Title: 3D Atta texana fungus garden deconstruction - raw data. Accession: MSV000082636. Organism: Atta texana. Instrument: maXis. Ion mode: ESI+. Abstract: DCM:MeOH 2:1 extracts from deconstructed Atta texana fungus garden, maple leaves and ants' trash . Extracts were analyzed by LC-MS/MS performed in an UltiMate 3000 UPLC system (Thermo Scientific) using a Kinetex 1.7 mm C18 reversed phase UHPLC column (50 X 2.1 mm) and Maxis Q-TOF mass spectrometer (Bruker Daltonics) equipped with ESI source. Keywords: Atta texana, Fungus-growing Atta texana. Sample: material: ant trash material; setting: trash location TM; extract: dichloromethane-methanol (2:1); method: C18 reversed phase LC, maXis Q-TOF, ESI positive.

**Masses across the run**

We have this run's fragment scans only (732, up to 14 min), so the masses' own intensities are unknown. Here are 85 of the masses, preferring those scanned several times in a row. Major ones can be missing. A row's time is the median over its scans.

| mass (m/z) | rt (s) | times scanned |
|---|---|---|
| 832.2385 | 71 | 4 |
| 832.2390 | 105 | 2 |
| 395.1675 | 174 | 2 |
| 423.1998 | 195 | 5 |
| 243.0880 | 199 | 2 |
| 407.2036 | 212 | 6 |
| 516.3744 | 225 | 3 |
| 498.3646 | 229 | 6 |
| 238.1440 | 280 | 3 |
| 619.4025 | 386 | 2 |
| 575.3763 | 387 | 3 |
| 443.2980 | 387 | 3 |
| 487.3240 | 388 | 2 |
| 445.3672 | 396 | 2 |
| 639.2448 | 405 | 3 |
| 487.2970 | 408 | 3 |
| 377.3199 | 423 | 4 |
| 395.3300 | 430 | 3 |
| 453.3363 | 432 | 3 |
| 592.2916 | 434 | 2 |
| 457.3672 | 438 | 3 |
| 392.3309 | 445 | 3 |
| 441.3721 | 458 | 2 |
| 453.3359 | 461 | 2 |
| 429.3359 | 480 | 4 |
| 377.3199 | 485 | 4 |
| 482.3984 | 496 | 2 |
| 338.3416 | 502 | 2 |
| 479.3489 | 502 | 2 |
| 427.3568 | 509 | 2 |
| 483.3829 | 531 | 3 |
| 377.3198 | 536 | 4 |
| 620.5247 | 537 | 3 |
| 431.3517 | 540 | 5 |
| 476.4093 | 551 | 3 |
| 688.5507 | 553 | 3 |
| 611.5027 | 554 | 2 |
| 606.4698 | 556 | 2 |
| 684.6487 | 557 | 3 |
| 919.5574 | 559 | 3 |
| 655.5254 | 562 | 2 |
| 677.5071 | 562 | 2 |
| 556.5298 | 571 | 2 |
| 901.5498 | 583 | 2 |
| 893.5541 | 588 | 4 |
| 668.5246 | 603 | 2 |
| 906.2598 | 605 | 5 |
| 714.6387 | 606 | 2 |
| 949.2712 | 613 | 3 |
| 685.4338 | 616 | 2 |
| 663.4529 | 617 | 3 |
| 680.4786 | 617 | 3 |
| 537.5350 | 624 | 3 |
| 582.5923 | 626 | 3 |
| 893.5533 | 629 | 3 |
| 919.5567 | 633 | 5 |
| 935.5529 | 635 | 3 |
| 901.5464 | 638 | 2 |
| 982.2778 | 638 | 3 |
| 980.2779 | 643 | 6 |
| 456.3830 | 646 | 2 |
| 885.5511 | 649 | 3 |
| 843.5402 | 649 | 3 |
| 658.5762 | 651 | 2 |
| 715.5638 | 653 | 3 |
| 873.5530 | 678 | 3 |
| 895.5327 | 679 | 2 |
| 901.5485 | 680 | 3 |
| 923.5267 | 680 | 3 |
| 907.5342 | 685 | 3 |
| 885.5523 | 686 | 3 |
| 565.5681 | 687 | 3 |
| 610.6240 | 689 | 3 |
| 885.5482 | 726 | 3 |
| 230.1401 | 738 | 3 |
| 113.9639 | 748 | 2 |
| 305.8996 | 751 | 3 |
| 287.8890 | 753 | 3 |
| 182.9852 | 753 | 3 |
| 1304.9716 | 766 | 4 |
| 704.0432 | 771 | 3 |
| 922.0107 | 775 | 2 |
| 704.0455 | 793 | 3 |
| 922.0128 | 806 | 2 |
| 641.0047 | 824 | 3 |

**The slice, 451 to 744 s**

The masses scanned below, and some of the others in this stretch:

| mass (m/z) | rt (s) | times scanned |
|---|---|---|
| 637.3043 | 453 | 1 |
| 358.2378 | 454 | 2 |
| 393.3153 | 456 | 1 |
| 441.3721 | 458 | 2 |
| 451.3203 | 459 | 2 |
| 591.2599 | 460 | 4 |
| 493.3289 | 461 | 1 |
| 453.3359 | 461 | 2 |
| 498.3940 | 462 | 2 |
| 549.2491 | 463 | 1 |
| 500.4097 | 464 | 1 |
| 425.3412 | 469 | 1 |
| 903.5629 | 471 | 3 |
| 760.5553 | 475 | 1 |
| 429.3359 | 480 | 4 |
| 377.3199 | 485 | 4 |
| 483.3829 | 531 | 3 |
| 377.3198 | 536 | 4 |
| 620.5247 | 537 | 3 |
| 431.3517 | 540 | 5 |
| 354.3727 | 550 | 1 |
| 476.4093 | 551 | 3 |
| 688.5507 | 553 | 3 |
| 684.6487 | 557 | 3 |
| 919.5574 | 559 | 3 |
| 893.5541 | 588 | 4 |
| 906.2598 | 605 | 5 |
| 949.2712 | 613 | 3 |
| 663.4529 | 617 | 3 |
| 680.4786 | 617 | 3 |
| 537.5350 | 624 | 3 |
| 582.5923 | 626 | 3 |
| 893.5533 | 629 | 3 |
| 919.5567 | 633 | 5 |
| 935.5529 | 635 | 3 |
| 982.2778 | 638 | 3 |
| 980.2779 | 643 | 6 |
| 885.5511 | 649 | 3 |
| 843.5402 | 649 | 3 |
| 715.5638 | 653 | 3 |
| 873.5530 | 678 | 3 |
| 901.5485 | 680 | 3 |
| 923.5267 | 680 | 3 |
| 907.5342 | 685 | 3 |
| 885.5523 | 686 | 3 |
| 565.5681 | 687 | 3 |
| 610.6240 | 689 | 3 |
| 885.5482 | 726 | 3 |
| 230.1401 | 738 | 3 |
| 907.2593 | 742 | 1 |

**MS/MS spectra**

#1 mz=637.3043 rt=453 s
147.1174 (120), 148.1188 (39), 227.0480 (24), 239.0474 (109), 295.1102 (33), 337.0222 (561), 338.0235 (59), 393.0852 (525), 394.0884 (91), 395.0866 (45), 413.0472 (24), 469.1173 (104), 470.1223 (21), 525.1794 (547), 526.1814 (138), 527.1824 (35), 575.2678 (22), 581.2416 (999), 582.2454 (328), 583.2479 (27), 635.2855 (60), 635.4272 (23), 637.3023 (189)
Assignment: Tentative composition C33H51O8P2+.
Ranked candidates for C33H50O8P2 [M+H]+: CC(C)(C)c1ccc(OP2(=O)OCC3(CO2)COP(=O)(Oc2ccc(C(C)(C)C)cc2C(C)(C)C)OC3)c(C(C)(C)C)c1 47%; other 53%
Assigned peaks: 147.1174 C11H15+; 239.0474 C11H12O4P+; 337.0222 C11H15O8P2+; 393.0852 C15H23O8P2+; 469.1173 C21H27O8P2+; 525.1794 C25H35O8P2+; 581.2416 C29H43O8P2+ (loss of C4H8); 637.3023 precursor

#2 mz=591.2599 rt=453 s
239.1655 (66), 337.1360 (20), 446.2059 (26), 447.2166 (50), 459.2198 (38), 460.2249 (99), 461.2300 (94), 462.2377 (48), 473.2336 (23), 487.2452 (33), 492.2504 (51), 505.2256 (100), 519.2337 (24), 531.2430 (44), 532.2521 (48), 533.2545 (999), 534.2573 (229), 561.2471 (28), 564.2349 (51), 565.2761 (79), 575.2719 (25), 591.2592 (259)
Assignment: Tentative composition C35H35N4O5+. Another ion of the same compound would help confirm this.
Assigned peaks: 505.2256 C31H29N4O3+ (loss of C4H6O2); 533.2545 C33H33N4O3+ (loss of C2H2O2); 591.2592 precursor

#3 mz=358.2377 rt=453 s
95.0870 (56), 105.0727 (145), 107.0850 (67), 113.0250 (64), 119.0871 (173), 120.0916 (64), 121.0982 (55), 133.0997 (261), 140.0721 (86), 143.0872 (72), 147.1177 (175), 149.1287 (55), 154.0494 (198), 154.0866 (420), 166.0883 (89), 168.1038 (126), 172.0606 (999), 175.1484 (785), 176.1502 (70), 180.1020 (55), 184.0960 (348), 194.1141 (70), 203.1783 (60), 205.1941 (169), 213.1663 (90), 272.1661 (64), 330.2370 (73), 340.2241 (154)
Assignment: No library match. Formula: undetermined. By mass alone: 154.0866 C8H12NO2+, 107.0850 C8H11+.

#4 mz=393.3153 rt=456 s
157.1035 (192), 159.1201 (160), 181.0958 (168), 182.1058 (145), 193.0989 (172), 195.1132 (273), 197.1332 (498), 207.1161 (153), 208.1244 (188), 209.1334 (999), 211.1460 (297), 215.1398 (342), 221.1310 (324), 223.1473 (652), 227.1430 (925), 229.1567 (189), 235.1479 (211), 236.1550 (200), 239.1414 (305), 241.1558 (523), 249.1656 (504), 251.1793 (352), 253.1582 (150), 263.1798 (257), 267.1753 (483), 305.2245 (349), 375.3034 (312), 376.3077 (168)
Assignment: Tentative composition C28H41O+.

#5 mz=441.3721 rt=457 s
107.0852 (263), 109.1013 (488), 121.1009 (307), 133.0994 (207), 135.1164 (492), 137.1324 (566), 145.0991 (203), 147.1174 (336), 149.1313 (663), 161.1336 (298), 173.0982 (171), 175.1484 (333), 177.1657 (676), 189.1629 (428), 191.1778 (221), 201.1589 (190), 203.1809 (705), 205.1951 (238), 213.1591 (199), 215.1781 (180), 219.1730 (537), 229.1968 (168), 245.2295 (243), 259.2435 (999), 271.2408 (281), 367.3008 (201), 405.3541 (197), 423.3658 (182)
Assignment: The ion is C30H49O2+. A better scan would help confirm this.

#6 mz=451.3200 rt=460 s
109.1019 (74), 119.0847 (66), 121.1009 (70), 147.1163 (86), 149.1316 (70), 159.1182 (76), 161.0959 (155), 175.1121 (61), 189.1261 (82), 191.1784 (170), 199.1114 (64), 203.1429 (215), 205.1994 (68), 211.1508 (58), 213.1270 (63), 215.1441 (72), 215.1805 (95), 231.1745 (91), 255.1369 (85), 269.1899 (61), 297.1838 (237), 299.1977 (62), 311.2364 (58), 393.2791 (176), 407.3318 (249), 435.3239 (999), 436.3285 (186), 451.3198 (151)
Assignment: Tentative composition C30H43O3+.
Assigned peaks: 109.1019 C8H13+; 119.0847 C9H11+; 121.1009 C9H13+; 147.1163 C11H15+; 149.1316 C11H17+; 161.0959 C11H13O+; 175.1121 C12H15O+; 191.1784 C14H23+; 199.1114 C14H15O+; 203.1429 C14H19O+; 213.1270 C15H17O+; 231.1745 C16H23O+; 255.1369 C17H19O2+; 269.1899 C19H25O+; 297.1838 C20H25O2+; 311.2364 C22H31O+; 393.2791 C27H37O2+ (loss of C3H6O); 407.3318 C29H43O+ (loss of CO2); 451.3198 precursor

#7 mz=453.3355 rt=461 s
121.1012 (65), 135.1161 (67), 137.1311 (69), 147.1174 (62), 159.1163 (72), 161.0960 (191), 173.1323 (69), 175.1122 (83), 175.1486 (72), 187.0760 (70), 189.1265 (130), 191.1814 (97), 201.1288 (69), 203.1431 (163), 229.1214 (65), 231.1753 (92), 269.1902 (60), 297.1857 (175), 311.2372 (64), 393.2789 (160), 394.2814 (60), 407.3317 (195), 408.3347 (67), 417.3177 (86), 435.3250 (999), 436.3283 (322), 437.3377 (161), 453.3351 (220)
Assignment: C30H45O3+; most likely C30H44O3 as [M+H]+. No structure assigned.
Assigned peaks: 121.1012 C9H13+; 135.1161 C10H15+; 147.1174 C11H15+; 159.1163 C12H15+; 161.0960 C11H13O+; 173.1323 C13H17+; 175.1122 C12H15O+; 175.1486 C13H19+; 187.0760 C12H11O2+; 189.1265 C13H17O+; 203.1431 C14H19O+; 229.1214 C15H17O2+; 231.1753 C16H23O+; 269.1902 C19H25O+; 297.1857 C20H25O2+; 311.2372 C22H31O+; 393.2789 C27H37O2+ (loss of C3H8O); 407.3317 C29H43O+ (loss of CH2O2); 435.3250 C30H43O2+ (loss of H2O); 453.3351 precursor

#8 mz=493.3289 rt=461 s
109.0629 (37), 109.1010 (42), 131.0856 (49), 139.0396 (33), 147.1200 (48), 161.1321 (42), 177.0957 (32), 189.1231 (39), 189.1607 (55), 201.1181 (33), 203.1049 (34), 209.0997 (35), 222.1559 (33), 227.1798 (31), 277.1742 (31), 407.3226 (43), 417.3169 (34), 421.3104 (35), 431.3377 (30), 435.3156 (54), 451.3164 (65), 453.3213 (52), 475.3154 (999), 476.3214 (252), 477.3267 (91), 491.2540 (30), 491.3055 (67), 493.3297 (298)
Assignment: C30H46NaO4+; most likely C30H46O4 as [M+Na]+. No structure assigned.
Assigned peaks: 109.1010 C8H13+; 131.0856 C10H11+; 161.1321 C12H17+; 451.3164 C28H44NaO3+ (loss of C2H2O); 475.3154 C30H44NaO3+ (loss of H2O); 493.3297 precursor

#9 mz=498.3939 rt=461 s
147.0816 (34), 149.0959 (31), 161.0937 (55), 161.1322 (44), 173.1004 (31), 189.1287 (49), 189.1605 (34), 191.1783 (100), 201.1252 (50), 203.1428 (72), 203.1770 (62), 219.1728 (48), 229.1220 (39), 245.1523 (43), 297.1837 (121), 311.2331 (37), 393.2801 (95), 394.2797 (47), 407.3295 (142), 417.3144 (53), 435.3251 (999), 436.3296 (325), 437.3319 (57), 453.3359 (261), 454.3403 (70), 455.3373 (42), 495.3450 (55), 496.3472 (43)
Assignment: Tentative composition C32H52NO3+. A better scan would help confirm this.
Assigned peaks: 161.1322 C12H17+; 191.1783 C14H23+; 203.1428 C14H19O+; 245.1523 C16H21O2+; 297.1837 C20H25O2+; 407.3295 C29H43O+ (loss of C3H9NO2); 417.3144 C30H41O+; 435.3251 C30H43O2+; 453.3359 C30H45O3+ (loss of C2H7N)

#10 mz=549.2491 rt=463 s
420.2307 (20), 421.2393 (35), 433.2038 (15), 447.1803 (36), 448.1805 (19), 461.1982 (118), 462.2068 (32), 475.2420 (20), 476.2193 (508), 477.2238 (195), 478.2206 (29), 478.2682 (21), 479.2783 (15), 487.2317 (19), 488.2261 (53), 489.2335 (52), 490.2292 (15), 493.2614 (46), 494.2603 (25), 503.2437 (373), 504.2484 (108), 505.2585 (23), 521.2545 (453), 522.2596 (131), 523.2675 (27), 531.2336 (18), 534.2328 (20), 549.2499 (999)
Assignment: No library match. Formula: undetermined. Precursor loses CO to 521.2545, CH2O2 to 503.2437.

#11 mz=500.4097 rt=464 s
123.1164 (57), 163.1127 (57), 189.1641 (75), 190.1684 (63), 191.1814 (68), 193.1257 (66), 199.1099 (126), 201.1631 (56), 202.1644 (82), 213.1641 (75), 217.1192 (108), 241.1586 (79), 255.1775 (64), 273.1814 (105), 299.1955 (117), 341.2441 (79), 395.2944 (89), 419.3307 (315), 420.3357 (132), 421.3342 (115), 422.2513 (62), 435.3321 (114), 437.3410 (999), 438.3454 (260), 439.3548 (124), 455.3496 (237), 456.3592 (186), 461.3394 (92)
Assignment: Tentative composition C32H54NO3+.
Ranked candidates for C32H50O3 [M+NH4]+: CCOC(=O)C12CCC(C)(C)CC1C1=CCC3C4(C)CCC(=O)C(C)(C)C4CCC3(C)C1(C)CC2 23%; other 77%
Assigned peaks: 123.1164 C9H15+; 189.1641 C14H21+; 201.1631 C15H21+; 213.1641 C16H21+; 241.1586 C17H21O+; 419.3307 C30H43O+; 421.3342 C29H43NO+•; 437.3410 C30H45O2+; 439.3548 C30H47O2+ (loss of C2H7NO); 455.3496 C30H47O3+ (loss of C2H7N); 456.3592 C30H48O3+•

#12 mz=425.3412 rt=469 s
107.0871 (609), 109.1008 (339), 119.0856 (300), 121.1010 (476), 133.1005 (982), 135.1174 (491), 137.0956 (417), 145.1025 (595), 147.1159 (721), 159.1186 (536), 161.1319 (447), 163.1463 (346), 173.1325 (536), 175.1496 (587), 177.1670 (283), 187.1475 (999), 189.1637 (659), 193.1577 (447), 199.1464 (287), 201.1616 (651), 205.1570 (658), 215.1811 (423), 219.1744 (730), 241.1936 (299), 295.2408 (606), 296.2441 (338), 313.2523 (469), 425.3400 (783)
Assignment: Tentative composition C29H45O2+.
Assigned peaks: 109.1008 C8H13+; 119.0856 C9H11+; 121.1010 C9H13+; 133.1005 C10H13+; 135.1174 C10H15+; 137.0956 C9H13O+; 147.1159 C11H15+; 161.1319 C12H17+; 173.1325 C13H17+; 187.1475 C14H19+; 189.1637 C14H21+; 193.1577 C13H21O+; 219.1744 C15H23O+; 295.2408 C22H31+; 313.2523 C22H33O+; 425.3400 precursor

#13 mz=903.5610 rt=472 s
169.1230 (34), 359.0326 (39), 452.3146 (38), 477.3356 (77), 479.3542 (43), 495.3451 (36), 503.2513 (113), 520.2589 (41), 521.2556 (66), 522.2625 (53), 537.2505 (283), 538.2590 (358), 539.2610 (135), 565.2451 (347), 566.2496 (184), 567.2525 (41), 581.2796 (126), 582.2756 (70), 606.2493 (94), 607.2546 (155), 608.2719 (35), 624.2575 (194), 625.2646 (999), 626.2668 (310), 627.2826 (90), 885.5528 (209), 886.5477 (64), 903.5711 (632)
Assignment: Tentative composition C55H75N4O7+. This spectrum alone may not be enough to confirm it.
Ranked candidates for C55H74N4O7 [M+H]+: C=Cc1c(C)c2cc3nc(c4c5nc(cc6[nH]c(cc1[nH]2)c(C)c6CC)C(C)=C5C(=O)OC4(O)C(=O)OC)C(CCC(=O)OCC=C(C)CCCC(C)CCCC(C)CCCC(C)C)C3C 11%; other 89%
Assigned peaks: 477.3356 C32H45O3+; 520.2589 C33H34N3O3+; 522.2625 C34H36NO4+; 537.2505 C32H33N4O4+; 538.2590 C34H36NO5+; 565.2451 C33H33N4O5+; 566.2496 C33H34N4O5+•; 581.2796 C36H39NO6+•; 606.2493 C37H36NO7+; 607.2546 C35H35N4O6+; 624.2575 C35H36N4O7+•; 625.2646 C35H37N4O7+; 627.2826 C35H39N4O7+; 885.5528 C55H73N4O6+ (loss of H2O); 903.5711 precursor

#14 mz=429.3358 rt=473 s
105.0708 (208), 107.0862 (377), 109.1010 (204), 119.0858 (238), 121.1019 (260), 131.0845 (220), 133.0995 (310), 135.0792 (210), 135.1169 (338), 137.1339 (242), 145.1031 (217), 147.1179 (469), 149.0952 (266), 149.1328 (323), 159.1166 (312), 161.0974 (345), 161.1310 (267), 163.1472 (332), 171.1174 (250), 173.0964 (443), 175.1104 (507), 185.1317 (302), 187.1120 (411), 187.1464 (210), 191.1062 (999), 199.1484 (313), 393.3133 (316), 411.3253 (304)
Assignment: C28H45O3+; most likely C28H44O3 as [M+H]+. No structure assigned. Class: Steroids and steroid derivatives.
Ranked candidates for C28H44O3 [M+H]+: Ergosterol peroxide, CC(C)C(C)C=CC(C)C1CCC2C1(C)CCC1C23C=CC2(CC(O)CCC12C)OO3 30%; CC(C)CC=CC(C)C1CCC2C1(C)CCC1C23C=CC2(CC(C)(O)CCC12C)OO3 9%; CC(C)C(C)C=CC(C)C1CCC2(C)C1CCC1C3(C)CCC(O)CC34C=CC12OO4 4%; other 57%
Assigned peaks: 107.0862 C8H11+; 109.1010 C8H13+; 119.0858 C9H11+; 121.1019 C9H13+; 131.0845 C10H11+; 135.1169 C10H15+; 149.0952 C10H13O+; 149.1328 C11H17+; 159.1166 C12H15+; 163.1472 C12H19+; 171.1174 C13H15+; 173.0964 C12H13O+; 185.1317 C14H17+; 187.1120 C13H15O+; 191.1062 C12H15O2+; 199.1484 C15H19+; 393.3133 C28H41O+ (loss of 2 H2O); 411.3253 C28H43O2+ (loss of H2O)

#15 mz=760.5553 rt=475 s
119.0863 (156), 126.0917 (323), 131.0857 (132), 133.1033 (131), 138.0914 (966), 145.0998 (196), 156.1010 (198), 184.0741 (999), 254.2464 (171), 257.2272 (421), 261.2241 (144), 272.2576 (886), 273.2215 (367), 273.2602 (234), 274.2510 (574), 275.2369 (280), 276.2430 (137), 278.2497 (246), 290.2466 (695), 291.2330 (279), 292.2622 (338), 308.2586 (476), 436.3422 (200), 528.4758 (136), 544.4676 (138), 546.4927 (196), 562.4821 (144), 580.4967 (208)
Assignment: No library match. Formula: undetermined. By mass alone: 138.0914 C8H12NO+, 131.0857 C10H11+, 126.0917 C7H12NO+.

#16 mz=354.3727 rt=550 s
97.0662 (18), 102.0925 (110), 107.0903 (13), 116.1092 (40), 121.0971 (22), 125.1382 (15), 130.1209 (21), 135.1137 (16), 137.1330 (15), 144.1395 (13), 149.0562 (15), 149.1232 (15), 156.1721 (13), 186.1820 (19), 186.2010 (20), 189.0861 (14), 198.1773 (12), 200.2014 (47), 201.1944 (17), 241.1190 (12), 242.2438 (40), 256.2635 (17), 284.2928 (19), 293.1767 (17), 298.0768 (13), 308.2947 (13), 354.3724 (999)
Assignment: Tentative composition C23H48NO+.

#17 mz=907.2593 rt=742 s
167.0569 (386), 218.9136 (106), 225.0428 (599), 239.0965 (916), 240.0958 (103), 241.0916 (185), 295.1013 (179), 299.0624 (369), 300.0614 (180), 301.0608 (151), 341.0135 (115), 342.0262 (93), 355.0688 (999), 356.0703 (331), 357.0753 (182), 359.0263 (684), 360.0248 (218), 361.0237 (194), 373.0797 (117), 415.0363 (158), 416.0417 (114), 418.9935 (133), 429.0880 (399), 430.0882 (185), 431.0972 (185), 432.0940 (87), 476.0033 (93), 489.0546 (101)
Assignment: Reads as siloxane background ion.

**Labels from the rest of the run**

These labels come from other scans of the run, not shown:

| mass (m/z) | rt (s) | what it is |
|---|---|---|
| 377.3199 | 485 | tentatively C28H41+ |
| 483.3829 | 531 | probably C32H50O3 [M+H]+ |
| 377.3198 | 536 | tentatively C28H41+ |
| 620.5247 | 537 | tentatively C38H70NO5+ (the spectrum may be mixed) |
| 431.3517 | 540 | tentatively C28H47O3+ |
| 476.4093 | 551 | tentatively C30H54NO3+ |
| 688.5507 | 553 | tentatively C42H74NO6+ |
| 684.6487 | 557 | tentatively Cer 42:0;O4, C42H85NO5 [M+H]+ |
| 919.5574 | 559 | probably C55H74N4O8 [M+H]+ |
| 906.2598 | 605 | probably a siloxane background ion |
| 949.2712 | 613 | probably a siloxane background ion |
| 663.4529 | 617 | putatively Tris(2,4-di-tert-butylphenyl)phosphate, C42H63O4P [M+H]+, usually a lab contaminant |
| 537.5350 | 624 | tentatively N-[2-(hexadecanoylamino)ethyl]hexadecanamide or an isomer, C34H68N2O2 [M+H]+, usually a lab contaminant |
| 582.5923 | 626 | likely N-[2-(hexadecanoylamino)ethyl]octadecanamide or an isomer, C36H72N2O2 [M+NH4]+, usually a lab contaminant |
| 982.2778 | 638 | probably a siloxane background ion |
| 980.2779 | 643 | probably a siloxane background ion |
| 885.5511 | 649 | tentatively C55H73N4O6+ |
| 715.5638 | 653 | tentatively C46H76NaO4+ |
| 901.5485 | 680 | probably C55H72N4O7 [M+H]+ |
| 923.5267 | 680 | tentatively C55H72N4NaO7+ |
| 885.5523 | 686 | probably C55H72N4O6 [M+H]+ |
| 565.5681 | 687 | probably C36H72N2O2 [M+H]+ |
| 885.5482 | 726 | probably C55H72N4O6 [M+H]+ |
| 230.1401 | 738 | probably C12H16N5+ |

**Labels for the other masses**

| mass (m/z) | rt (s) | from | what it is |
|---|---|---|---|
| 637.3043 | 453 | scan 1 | tentatively C33H51O8P2+ |
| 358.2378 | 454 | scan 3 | no label |
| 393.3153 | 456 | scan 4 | tentatively C28H41O+ |
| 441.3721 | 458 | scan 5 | probably C30H49O2+ |
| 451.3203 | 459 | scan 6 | tentatively C30H43O3+ |
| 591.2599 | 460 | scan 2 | tentatively C35H35N4O5+ |
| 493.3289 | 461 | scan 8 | probably C30H46O4 [M+Na]+ |
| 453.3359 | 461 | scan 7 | probably C30H44O3 [M+H]+ |
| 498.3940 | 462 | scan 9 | tentatively C32H52NO3+ |
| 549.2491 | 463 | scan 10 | no label |
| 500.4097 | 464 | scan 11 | tentatively C32H54NO3+ |
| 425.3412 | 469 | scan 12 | tentatively C29H45O2+ |
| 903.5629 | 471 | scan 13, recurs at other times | tentatively C55H75N4O7+ (perhaps background, or a peak's tail) |
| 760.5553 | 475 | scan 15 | no label |
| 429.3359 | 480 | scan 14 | probably C28H44O3 [M+H]+ |
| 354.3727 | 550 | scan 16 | tentatively C23H48NO+ |
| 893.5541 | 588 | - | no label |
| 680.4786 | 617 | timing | probably [M+NH4]+ of the molecule that gives 663.4529 (putatively Tris(2,4-di-tert-butylphenyl)phosphate), usually a lab contaminant |
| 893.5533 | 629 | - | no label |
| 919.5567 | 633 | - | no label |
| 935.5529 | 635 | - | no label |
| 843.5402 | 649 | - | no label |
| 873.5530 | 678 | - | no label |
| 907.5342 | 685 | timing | probably [M+Na]+ of the molecule that gives 885.5523 (C55H72N4O6) |
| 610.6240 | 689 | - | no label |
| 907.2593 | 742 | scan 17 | probably a siloxane background ion |

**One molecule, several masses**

- At 617 s, 2 masses probably come from one molecule, putatively Tris(2,4-di-tert-butylphenyl)phosphate (C42H63O4P), usually a lab contaminant: 663.4529 [M+H]+ and 680.4786 [M+NH4]+.
- At 686 s, 2 masses probably come from one molecule, C55H72N4O6: 885.5523 [M+H]+ and 907.5342 [M+Na]+.